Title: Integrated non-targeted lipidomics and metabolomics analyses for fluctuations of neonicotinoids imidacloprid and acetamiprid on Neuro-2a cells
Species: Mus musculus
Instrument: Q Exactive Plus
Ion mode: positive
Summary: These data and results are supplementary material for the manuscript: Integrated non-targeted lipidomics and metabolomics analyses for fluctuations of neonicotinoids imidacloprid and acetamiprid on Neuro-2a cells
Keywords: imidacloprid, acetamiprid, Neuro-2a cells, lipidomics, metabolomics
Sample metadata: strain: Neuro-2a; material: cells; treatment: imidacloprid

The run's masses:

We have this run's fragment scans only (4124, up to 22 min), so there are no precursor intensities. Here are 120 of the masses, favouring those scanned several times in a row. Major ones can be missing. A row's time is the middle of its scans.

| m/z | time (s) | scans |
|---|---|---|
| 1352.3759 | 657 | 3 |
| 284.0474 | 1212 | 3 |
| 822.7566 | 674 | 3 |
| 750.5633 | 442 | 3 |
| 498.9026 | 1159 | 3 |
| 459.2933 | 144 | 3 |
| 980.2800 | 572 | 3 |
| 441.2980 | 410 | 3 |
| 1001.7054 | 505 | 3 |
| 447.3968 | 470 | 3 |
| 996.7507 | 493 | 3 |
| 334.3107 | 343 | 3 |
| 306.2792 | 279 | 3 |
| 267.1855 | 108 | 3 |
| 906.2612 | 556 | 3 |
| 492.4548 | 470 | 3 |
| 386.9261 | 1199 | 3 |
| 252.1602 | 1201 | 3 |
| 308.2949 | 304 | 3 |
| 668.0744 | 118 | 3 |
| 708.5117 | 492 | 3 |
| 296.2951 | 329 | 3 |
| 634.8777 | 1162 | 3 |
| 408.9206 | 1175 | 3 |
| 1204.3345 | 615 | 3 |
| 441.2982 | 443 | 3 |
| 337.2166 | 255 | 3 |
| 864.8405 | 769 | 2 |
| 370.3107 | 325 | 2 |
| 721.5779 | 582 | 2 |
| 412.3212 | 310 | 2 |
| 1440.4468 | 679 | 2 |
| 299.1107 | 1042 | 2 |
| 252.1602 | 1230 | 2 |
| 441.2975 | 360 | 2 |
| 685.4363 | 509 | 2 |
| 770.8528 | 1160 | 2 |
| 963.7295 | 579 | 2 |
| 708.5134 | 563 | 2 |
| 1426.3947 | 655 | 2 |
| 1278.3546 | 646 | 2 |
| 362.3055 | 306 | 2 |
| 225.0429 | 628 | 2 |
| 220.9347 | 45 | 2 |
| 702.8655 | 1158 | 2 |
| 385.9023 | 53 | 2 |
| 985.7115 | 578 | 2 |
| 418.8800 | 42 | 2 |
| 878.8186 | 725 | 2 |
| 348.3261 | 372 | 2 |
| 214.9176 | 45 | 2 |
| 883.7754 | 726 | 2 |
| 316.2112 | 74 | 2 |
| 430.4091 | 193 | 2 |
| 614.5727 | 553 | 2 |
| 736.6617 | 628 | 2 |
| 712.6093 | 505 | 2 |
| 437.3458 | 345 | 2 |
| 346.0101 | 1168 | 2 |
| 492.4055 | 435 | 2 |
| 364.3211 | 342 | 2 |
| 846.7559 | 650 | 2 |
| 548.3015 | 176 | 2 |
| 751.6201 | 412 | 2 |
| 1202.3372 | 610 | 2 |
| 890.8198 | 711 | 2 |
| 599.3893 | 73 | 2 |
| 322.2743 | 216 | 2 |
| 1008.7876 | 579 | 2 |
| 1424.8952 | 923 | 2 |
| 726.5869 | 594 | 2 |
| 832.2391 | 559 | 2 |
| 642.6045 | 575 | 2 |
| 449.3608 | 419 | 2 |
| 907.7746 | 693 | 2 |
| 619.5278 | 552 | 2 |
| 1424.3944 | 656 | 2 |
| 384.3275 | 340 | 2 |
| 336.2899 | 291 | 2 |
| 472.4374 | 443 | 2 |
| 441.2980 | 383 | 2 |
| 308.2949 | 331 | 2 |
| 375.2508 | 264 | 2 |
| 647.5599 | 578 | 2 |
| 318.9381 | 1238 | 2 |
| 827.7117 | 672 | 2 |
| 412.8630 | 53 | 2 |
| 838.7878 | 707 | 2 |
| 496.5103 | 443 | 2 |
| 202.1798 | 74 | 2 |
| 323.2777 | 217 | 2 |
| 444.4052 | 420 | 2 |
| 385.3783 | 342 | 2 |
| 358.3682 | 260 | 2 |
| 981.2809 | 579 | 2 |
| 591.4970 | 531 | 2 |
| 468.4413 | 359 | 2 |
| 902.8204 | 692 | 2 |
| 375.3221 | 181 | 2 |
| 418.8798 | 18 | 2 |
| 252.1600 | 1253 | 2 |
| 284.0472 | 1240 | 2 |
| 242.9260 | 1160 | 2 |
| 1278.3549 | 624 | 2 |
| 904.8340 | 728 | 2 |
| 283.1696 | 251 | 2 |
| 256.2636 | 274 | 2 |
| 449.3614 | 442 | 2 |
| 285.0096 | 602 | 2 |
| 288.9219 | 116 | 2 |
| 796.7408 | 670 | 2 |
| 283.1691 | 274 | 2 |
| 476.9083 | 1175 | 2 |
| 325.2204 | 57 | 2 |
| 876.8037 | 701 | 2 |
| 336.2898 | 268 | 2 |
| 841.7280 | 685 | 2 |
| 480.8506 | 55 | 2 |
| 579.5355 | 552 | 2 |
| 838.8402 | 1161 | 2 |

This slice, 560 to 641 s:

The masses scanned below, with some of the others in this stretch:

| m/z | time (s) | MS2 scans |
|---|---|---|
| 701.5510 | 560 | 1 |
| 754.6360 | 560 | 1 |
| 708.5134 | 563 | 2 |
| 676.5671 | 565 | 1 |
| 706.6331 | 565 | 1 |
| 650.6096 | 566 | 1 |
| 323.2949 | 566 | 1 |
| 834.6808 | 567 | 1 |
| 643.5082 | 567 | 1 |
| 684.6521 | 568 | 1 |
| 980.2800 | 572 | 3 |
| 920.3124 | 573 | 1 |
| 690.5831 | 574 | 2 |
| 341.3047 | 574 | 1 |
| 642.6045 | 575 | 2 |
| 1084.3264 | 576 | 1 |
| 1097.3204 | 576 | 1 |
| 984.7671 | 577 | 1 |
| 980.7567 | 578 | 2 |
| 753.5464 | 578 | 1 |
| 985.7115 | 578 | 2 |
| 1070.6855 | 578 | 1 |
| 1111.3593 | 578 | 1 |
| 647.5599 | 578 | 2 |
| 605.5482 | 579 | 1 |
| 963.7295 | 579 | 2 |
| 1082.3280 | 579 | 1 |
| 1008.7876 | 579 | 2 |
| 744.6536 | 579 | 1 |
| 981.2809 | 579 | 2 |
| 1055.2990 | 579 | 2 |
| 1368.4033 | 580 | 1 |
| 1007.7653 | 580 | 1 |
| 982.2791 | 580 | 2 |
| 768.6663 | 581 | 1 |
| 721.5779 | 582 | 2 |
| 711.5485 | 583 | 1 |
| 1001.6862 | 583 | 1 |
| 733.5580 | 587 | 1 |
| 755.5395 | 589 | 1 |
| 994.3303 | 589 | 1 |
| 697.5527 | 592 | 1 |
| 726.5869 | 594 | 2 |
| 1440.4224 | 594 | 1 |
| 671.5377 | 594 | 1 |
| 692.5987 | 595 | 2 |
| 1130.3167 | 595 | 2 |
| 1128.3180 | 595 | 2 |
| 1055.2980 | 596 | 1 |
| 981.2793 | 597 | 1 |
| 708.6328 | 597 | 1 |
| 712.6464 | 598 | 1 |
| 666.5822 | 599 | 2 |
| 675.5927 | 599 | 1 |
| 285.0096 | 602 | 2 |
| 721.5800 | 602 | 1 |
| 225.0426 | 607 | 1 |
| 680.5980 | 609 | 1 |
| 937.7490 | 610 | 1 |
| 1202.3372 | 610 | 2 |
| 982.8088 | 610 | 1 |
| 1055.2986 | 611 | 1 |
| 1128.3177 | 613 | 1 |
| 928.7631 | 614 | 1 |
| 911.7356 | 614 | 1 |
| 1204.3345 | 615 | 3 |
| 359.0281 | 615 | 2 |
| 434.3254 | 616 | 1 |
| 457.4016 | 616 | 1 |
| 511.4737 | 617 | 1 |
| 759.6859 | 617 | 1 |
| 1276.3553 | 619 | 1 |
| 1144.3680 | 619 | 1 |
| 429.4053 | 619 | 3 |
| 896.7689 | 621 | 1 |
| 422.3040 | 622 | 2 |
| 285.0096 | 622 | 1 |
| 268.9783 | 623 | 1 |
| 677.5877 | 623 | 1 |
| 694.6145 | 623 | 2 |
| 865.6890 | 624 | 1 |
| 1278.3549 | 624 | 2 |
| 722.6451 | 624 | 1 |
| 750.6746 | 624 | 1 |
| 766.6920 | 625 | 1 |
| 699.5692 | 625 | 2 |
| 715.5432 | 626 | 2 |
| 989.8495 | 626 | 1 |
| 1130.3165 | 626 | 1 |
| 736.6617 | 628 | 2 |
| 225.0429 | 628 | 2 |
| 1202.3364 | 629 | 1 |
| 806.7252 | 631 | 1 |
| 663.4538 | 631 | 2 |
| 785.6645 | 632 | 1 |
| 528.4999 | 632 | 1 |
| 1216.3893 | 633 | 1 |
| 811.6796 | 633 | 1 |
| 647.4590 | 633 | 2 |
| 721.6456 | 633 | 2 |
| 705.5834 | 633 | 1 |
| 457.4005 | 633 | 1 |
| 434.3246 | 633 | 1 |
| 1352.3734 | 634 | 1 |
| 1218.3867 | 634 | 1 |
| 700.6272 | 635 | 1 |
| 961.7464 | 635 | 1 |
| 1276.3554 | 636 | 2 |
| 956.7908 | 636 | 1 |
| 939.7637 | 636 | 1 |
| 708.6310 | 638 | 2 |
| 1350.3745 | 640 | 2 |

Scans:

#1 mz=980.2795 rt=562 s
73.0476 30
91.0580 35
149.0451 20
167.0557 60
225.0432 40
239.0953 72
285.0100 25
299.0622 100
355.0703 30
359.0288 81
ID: Likely siloxane background ion. Confidence 0.95.

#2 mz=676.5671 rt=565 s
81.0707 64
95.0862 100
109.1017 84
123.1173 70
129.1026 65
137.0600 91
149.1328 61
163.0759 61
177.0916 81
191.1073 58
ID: Fragments with one fitting formula: 149.1328 C11H17+, 109.1017 C8H13+, 95.0862 C7H11+, 81.0707 C6H9+. Ranked ion formulas (unconfirmed): C37H78N3O5S+, score 0.28.

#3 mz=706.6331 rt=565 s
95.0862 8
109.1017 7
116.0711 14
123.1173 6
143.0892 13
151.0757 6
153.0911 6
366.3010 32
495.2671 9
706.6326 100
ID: Probably Cer 42:0;O4, C42H85NO5, as [M+Na]+. Another ion of the same compound would help confirm this. Confidence 0.79.
Fragment ions:
- m/z 706.6326 C42H85NNaO5+ (precursor)
- m/z 153.0911 C9H13O2+
- m/z 151.0757 C9H11O2+
- m/z 116.0711 C5H10NO2+
- m/z 109.1017 C8H13+
- m/z 95.0862 C7H11+

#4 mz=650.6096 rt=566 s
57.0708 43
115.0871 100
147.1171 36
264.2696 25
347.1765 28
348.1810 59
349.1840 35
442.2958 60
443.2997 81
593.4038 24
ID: Fragments with one fitting formula: 147.1171 C11H15+, 115.0871 C5H11N2O+, 57.0708 C4H9+.

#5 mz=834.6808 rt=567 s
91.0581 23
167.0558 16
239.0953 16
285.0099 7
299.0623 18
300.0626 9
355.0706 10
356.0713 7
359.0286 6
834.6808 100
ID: Ion formula C48H93NNaO8+; adduct and structure open. Another ion of the same compound would help confirm this.

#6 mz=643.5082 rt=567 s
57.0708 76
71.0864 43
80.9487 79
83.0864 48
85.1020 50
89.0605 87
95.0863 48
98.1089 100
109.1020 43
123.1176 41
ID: Fragments with one fitting formula: 109.1020 C8H13+, 95.0863 C7H11+, 89.0605 C4H9O2+, 85.1020 C6H13+, 83.0864 C6H11+, 71.0864 C5H11+, 57.0708 C4H9+. Possible markers: 89.0605 (polyethylene glycol unit).

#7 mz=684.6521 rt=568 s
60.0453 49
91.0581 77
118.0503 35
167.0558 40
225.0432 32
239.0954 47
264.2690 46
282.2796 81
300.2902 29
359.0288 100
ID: Comes out with scan 3, and the two masses fit one molecule, C42H85NO5, as [M+Na]+ there and [M+H]+ here. So this ion is probably C42H86NO5+.

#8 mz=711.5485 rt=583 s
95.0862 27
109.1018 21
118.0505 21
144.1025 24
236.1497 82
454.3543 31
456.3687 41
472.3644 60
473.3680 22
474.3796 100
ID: Fragments with one fitting formula: 144.1025 C7H14NO2+, 118.0505 C4H8NO3+, 109.1018 C8H13+, 95.0862 C7H11+.

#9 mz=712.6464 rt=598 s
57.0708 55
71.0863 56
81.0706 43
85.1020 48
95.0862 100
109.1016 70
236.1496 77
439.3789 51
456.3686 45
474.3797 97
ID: Ion formula C43H86NO6+; adduct and structure open. Confidence 0.99. Likely class: Glycerolipids.
Fragment ions:
- m/z 474.3797 C26H52NO6+
- m/z 456.3686 C26H50NO5+
- m/z 439.3789 C27H51O4+
- m/z 236.1496 C10H22NO5+
- m/z 109.1016 C8H13+
- m/z 95.0862 C7H11+
- m/z 85.1020 C6H13+
- m/z 81.0706 C6H9+
- m/z 71.0863 C5H11+
- m/z 57.0708 C4H9+

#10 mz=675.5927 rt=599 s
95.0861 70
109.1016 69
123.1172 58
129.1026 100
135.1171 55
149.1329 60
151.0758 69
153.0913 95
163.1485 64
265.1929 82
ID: Fragments with one fitting formula: 163.1485 C12H19+, 149.1329 C11H17+, 135.1171 C10H15+, 109.1016 C8H13+, 95.0861 C7H11+.

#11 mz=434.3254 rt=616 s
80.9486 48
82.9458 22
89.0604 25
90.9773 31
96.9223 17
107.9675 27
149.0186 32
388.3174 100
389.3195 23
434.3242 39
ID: Fragments with one fitting formula: 89.0604 C4H9O2+. Possible markers: 89.0604 (polyethylene glycol unit).

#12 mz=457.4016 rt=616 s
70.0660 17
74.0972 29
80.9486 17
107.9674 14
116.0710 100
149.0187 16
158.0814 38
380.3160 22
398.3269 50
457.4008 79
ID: Fragments with one fitting formula: 116.0710 C5H10NO2+, 74.0972 C4H12N+, 70.0660 C4H8N+. Possible markers: 70.0660 (proline immonium). Ranked ion formulas (unconfirmed): C26H53N2O4+, score 0.18.

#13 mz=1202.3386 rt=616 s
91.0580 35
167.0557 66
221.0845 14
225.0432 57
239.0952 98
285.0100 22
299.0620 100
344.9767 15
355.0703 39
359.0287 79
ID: Likely siloxane background ion. Confidence 0.95.

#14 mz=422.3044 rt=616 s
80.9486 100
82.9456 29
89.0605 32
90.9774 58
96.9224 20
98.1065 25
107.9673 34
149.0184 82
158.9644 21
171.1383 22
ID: Fragments with one fitting formula: 89.0605 C4H9O2+. Possible markers: 89.0605 (polyethylene glycol unit).

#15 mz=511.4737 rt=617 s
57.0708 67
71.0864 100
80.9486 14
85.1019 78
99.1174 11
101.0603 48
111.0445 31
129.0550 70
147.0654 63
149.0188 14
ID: Tentative composition C32H63O4+. Confidence 0.87. Likely class: Fatty Acyls. A better scan would help confirm this.
Fragment ions:
- m/z 147.0654 C6H11O4+
- m/z 129.0550 C6H9O3+
- m/z 111.0445 C6H7O2+
- m/z 101.0603 C5H9O2+
- m/z 99.1174 C7H15+
- m/z 85.1019 C6H13+
- m/z 71.0864 C5H11+
- m/z 57.0708 C4H9+

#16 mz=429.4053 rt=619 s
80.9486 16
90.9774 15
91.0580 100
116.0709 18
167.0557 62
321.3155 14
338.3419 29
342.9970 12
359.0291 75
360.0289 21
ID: Mass differences fit C3H9NO2 to 338.3419. Fragments with one fitting formula: 116.0709 C5H10NO2+.

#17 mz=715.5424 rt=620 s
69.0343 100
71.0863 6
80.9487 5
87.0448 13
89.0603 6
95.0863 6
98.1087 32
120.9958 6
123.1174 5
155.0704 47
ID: Tentative composition C46H76KO3+. Another ion of the same compound would help confirm this. Confidence 0.66.
Fragment ions:
- m/z 155.0704 C8H11O3+
- m/z 95.0863 C7H11+
- m/z 87.0448 C4H7O2+
- m/z 71.0863 C5H11+
- m/z 69.0343 C4H5O+

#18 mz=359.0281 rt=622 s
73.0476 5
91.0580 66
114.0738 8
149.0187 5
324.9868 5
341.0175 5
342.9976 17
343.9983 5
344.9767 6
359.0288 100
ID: Ranked ion formulas (unconfirmed): C10H15O12S+, score 0.30.

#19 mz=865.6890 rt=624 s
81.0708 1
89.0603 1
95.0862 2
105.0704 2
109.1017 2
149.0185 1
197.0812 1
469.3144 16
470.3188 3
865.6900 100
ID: Tentatively CCCCCCCCCCCCCCCCCC(=O)OCC1OC(OC2CCC3(C)C(=CCC4C3CCC3(C)C(C(C)CCC(CC)C(C)C)CCC43)C2)C(O)C(O)C1O or a related isomer (C53H94O7, [M+Na]+). Confidence 0.62. Likely class: Steroids and steroid derivatives.
Fragment ions:
- m/z 865.6900 C53H94NaO7+ (precursor)
- m/z 197.0812 C10H13O4+
- m/z 109.1017 C8H13+
- m/z 105.0704 C8H9+
- m/z 95.0862 C7H11+
- m/z 81.0708 C6H9+

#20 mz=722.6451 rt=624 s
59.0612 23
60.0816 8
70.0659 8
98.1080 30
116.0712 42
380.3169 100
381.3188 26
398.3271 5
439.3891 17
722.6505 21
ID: Fragments with one fitting formula: 116.0712 C5H10NO2+, 70.0659 C4H8N+, 60.0816 C3H10N+, 59.0612 C2H7N2+.

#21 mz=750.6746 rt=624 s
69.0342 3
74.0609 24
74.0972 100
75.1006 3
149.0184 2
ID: Ranked ion formulas (unconfirmed): C43H93NO6P+, score 0.58; C50H88NO3+, score 0.41. Under C43H93NO6P+: fragment formulas: 74.0972 C4H12N+, 74.0609 C3H8NO+.

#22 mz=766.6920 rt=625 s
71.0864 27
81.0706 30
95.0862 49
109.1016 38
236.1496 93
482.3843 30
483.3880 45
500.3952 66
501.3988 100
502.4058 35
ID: Tentative composition C47H92NO6+. Confidence 0.57.
Fragment ions:
- m/z 500.3952 C28H54NO6+
- m/z 482.3843 C28H52NO5+
- m/z 236.1496 C10H22NO5+
- m/z 109.1016 C8H13+
- m/z 95.0862 C7H11+
- m/z 81.0706 C6H9+
- m/z 71.0864 C5H11+

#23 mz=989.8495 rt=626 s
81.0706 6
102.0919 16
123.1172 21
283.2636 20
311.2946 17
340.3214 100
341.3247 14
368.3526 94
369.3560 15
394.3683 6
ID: Fragments with one fitting formula: 102.0919 C5H12NO+, 81.0706 C6H9+.

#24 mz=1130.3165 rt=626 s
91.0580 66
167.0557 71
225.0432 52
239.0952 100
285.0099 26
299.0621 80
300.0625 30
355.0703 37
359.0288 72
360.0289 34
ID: Likely siloxane background ion. Confidence 0.95.

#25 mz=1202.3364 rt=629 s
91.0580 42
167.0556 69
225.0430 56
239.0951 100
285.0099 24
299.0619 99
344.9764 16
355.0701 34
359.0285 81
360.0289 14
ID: Likely siloxane background ion. Confidence 0.95.

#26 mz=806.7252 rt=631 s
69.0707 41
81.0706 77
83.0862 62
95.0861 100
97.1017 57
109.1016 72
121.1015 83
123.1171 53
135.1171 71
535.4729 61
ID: Lipid: TG 47:2 (C50H92O6, [M+NH4]+). Only the total of carbons and double bonds is known.
Fragment ions:
- m/z 535.4729 C34H63O4+
- m/z 135.1171 C10H15+
- m/z 121.1015 C9H13+
- m/z 109.1016 C8H13+
- m/z 97.1017 C7H13+
- m/z 95.0861 C7H11+
- m/z 83.0862 C6H11+
- m/z 81.0706 C6H9+
- m/z 69.0707 C5H9+

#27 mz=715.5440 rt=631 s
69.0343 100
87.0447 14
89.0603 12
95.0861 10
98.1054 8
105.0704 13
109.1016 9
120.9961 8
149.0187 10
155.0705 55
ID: Fragments with one fitting formula: 109.1016 C8H13+, 105.0704 C8H9+, 95.0861 C7H11+, 89.0603 C4H9O2+, 87.0447 C4H7O2+, 69.0343 C4H5O+.

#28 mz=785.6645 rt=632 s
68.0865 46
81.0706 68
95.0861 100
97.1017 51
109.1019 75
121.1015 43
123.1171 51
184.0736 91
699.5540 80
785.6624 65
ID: Fragments with one fitting formula: 121.1015 C9H13+, 109.1019 C8H13+, 97.1017 C7H13+, 95.0861 C7H11+, 81.0706 C6H9+.

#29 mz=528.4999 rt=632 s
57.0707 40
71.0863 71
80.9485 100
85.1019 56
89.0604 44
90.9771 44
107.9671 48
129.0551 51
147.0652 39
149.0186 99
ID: Tentative composition C32H66NO4+. Another ion of the same compound would help confirm this. Confidence 0.88.
Fragment ions:
- m/z 147.0652 C6H11O4+
- m/z 129.0551 C6H9O3+
- m/z 85.1019 C6H13+
- m/z 71.0863 C5H11+
- m/z 57.0707 C4H9+

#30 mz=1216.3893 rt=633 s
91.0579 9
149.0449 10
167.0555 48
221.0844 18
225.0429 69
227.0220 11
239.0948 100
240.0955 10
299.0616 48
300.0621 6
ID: Likely siloxane background ion. Confidence 0.95.

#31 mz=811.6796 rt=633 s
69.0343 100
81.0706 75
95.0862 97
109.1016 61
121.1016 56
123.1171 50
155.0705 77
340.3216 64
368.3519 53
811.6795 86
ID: Elutes with scan 26, and the two masses fit one molecule, C50H92O6, as [M+NH4]+ there and [M+Na]+ here. That would make the ion C50H92NaO6+.
Fragment ions:
- m/z 811.6795 C50H92NaO6+ (precursor)
- m/z 155.0705 C8H11O3+
- m/z 121.1016 C9H13+
- m/z 109.1016 C8H13+
- m/z 95.0862 C7H11+
- m/z 81.0706 C6H9+
- m/z 69.0343 C4H5O+

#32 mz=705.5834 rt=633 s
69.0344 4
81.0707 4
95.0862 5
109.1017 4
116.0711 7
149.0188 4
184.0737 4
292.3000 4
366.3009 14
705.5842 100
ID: Fragments with one fitting formula: 116.0711 C5H10NO2+, 109.1017 C8H13+, 95.0862 C7H11+, 81.0707 C6H9+, 69.0344 C4H5O+.

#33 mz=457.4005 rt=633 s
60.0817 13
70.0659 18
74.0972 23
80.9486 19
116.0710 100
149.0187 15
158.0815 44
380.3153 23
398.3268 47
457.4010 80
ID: Fragments with one fitting formula: 116.0710 C5H10NO2+, 74.0972 C4H12N+, 70.0659 C4H8N+, 60.0817 C3H10N+. Possible markers: 70.0659 (proline immonium). Ranked ion formulas (unconfirmed): C26H53N2O4+, score 0.42.

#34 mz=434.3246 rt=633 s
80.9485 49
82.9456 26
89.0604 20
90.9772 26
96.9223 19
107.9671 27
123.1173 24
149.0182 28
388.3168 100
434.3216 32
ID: Fragments with one fitting formula: 89.0604 C4H9O2+. Possible markers: 89.0604 (polyethylene glycol unit).

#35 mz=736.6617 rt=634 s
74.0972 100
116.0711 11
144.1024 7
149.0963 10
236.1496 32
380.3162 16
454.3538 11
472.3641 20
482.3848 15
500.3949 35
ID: Fragments with one fitting formula: 144.1024 C7H14NO2+, 116.0711 C5H10NO2+, 74.0972 C4H12N+.

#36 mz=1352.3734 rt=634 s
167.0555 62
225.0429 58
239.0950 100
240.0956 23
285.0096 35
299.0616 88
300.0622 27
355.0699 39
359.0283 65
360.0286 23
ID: Likely siloxane background ion. Confidence 0.95.

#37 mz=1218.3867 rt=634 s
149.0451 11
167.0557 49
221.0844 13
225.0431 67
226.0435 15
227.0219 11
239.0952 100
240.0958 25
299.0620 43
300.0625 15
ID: Likely siloxane background ion. Confidence 0.95.

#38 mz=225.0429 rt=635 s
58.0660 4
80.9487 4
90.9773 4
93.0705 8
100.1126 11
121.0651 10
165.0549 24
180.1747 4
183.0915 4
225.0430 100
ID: Fragments with one fitting formula: 93.0705 C7H9+.

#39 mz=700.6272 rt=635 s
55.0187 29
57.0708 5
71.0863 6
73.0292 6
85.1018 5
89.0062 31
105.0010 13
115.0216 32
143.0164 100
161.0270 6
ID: Ranked ion formulas (unconfirmed): C42H86NO4S+, score 0.54. Under C42H86NO4S+: assigned product ions: 161.0270 C6H9O3S+, 143.0164 C6H7O2S+, 115.0216 C5H7OS+, 105.0010 C3H5O2S+, 89.0062 C3H5OS+, 85.1018 C6H13+, 73.0292 C3H5O2+, 71.0863 C5H11+, 57.0708 C4H9+, 55.0187 C3H3O+.

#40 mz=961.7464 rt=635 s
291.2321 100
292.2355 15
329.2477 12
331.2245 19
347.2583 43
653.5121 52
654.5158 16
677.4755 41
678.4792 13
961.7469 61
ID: No annotation.

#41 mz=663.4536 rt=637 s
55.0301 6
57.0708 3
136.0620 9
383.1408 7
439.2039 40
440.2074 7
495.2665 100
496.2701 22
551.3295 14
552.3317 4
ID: Likely Tris(2,4-di-tert-butylphenyl)phosphate, CC(C)(C)c1ccc(OP(=O)(Oc2ccc(C(C)(C)C)cc2C(C)(C)C)Oc2ccc(C(C)(C)C)cc2C(C)(C)C)c(C(C)(C)C)c1 (C42H63O4P, [M+H]+). Confidence 0.81. Likely class: Organic phosphoric acids and derivatives.
Fragment ions:
- m/z 551.3295 C34H48O4P+
- m/z 495.2665 C30H40O4P+
- m/z 439.2039 C26H32O4P+
- m/z 383.1408 C22H24O4P+
Possible structures for C42H63O4P [M+H]+ (probability):
- Tris(2,4-di-tert-butylphenyl)phosphate, CC(C)(C)c1ccc(OP(=O)(Oc2ccc(C(C)(C)C)cc2C(C)(C)C)Oc2ccc(C(C)(C)C)cc2C(C)(C)C)c(C(C)(C)C)c1: 81%
- none of these: 19%

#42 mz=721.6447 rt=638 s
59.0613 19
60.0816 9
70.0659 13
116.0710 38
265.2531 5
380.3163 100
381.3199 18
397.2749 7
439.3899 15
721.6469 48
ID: Fragments with one fitting formula: 116.0710 C5H10NO2+, 70.0659 C4H8N+, 60.0816 C3H10N+, 59.0613 C2H7N2+. Ranked ion formulas (unconfirmed): C44H85N2O5+, score 0.29.

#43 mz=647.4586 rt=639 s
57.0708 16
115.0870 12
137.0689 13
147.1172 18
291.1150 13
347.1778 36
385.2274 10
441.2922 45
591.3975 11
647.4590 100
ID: Tentatively Irgafos 168, CC(C)(C)c1ccc(OP(Oc2ccc(C(C)(C)C)cc2C(C)(C)C)Oc2ccc(C(C)(C)C)cc2C(C)(C)C)c(C(C)(C)C)c1 or a related isomer (C42H63O3P, [M+H]+). Confidence 0.59. Likely class: Benzene and substituted derivatives.
Fragment ions:
- m/z 647.4590 C42H64O3P+ (precursor)
- m/z 591.3975 C38H56O3P+ (C4H8 lost)
- m/z 347.1778 C20H28O3P+
- m/z 291.1150 C16H20O3P+
- m/z 147.1172 C11H15+
- m/z 57.0708 C4H9+
Possible structures for C42H63O3P [M+H]+ (probability):
- Irgafos 168, CC(C)(C)c1ccc(OP(Oc2ccc(C(C)(C)C)cc2C(C)(C)C)Oc2ccc(C(C)(C)C)cc2C(C)(C)C)c(C(C)(C)C)c1: 47%
- tris(2,6-ditert-butylphenyl) phosphite, CC(C)(C)c1cccc(C(C)(C)C)c1OP(Oc1c(C(C)(C)C)cccc1C(C)(C)C)Oc1c(C(C)(C)C)cccc1C(C)(C)C: 4%
- none of these: 49%

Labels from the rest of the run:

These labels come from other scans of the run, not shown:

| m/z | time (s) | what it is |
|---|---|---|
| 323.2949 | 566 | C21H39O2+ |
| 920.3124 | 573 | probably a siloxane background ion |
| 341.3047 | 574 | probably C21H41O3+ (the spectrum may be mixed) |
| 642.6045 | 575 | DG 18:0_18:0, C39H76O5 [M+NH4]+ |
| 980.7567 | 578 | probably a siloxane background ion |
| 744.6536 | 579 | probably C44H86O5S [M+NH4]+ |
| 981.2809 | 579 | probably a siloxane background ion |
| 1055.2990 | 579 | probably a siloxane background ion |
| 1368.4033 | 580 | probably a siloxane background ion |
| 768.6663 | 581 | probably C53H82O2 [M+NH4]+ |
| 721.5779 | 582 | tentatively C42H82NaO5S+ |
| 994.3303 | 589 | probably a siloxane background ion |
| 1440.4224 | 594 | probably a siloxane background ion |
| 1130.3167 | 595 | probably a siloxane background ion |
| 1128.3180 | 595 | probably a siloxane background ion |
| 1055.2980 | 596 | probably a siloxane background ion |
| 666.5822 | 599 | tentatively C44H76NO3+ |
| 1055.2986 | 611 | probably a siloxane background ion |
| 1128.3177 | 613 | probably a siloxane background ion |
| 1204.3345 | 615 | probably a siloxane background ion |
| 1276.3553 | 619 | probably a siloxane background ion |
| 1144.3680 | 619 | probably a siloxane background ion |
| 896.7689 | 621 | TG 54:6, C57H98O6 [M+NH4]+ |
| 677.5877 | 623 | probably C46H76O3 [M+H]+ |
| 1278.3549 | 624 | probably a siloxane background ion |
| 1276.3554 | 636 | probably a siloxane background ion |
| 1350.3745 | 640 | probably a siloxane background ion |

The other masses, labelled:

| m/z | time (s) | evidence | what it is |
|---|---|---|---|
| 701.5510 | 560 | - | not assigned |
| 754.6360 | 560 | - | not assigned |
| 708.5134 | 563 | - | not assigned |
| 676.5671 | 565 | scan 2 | not assigned |
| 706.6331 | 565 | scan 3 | likely Cer 42:0;O4, C42H85NO5 [M+Na]+ |
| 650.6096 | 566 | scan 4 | not assigned |
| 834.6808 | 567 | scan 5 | probably C48H93NNaO8+ |
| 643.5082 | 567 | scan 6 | not assigned |
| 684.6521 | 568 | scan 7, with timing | probably [M+H]+ of the molecule that gives 706.6331 (likely Cer 42:0;O4) |
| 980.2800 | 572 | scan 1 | probably a siloxane background ion |
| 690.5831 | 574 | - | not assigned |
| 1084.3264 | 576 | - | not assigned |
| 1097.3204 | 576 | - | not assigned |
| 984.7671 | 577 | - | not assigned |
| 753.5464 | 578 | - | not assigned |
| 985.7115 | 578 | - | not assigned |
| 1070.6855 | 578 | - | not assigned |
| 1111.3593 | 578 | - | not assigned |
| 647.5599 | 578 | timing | probably [M+Na]+ of the molecule that gives 642.6045 (DG 18:0_18:0) |
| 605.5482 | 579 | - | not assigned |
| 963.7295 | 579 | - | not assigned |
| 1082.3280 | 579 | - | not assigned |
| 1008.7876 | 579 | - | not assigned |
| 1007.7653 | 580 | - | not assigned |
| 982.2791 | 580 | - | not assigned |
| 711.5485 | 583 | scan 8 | not assigned |
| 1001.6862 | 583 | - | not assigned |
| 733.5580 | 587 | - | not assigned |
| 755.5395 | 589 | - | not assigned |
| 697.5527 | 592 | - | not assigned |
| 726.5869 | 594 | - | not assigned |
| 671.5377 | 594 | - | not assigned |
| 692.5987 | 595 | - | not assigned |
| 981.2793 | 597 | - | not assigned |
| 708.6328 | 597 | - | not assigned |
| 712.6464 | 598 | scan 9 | C43H86NO6+ |
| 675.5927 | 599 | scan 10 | not assigned |
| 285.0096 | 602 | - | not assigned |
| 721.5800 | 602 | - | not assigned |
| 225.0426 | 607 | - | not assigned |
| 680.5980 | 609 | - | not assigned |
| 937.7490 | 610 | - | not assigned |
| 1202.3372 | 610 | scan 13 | probably a siloxane background ion |
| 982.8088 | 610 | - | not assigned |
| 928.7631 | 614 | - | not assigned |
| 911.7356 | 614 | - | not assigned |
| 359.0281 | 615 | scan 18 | not assigned |
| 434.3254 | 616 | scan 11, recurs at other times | not assigned (perhaps background, or a peak's tail) |
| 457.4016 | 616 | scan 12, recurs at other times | not assigned (perhaps background, or a peak's tail) |
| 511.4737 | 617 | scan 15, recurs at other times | tentatively C32H63O4+ (perhaps background, or a peak's tail) |
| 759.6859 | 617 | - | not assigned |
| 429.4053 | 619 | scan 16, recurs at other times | not assigned (perhaps background, or a peak's tail) |
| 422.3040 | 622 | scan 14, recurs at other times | not assigned (perhaps background, or a peak's tail) |
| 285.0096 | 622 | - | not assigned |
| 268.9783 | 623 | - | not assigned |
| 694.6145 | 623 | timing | probably [M+NH4]+ of the molecule that gives 677.5877 (C46H76O3) |
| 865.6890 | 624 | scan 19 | tentatively CCCCCCCCCCCCCCCCCC(=O)OCC1OC(OC2CCC3(C)C(=CCC4C3CCC3(C)C(C(C)CCC(CC)C(C)C)CCC43)C2)C(O)C(O)C1O or an isomer, C53H94O7 [M+Na]+ |
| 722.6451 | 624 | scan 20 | not assigned |
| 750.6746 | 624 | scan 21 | not assigned |
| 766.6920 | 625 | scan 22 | tentatively C47H92NO6+ |
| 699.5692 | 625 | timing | probably [M+Na]+ of the molecule that gives 677.5877 (C46H76O3) |
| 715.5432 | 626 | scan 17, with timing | probably [M+K]+ of the molecule that gives 677.5877 (C46H76O3) |
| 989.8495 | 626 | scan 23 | not assigned |
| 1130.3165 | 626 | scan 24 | probably a siloxane background ion |
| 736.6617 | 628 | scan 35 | not assigned |
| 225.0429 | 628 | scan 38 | not assigned |
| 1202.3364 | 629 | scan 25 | probably a siloxane background ion |
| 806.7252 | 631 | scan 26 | TG 47:2, C50H92O6 [M+NH4]+ |
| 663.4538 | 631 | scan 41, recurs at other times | likely Tris(2,4-di-tert-butylphenyl)phosphate, C42H63O4P [M+H]+, usually a lab contaminant (perhaps background, or a peak's tail) |
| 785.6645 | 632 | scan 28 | not assigned |
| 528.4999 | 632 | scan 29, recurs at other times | tentatively C32H66NO4+ (perhaps background, or a peak's tail) |
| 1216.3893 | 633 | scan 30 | probably a siloxane background ion |
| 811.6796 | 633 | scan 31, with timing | probably [M+Na]+ of the molecule that gives 806.7252 (TG 47:2) |
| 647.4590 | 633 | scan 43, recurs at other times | tentatively Irgafos 168 or an isomer, C42H63O3P [M+H]+, usually a lab contaminant (perhaps background, or a peak's tail) |
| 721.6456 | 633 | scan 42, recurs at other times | not assigned (perhaps background, or a peak's tail) |
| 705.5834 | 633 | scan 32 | not assigned |
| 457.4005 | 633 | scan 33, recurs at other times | not assigned (perhaps background, or a peak's tail) |
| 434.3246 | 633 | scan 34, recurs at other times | not assigned (perhaps background, or a peak's tail) |
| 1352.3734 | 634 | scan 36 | probably a siloxane background ion |
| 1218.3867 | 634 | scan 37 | probably a siloxane background ion |
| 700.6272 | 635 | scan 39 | not assigned |
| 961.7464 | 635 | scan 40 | not assigned |
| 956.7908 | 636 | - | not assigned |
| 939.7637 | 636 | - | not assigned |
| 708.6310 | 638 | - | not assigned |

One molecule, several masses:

- At 565 s, 2 masses probably come from one molecule, likely Cer 42:0;O4 (C42H85NO5): 706.6331 [M+Na]+ and 684.6521 [M+H]+.
- At 575 s, 2 masses probably come from one molecule, DG 18:0_18:0 (C39H76O5): 642.6045 [M+NH4]+ and 647.5599 [M+Na]+.
- At 623 s, 4 masses probably come from one molecule, C46H76O3: 677.5877 [M+H]+, 699.5692 [M+Na]+, 694.6145 [M+NH4]+ and 715.5432 [M+K]+.
- At 631 s, 2 masses probably come from one molecule, TG 47:2 (C50H92O6): 806.7252 [M+NH4]+ and 811.6796 [M+Na]+.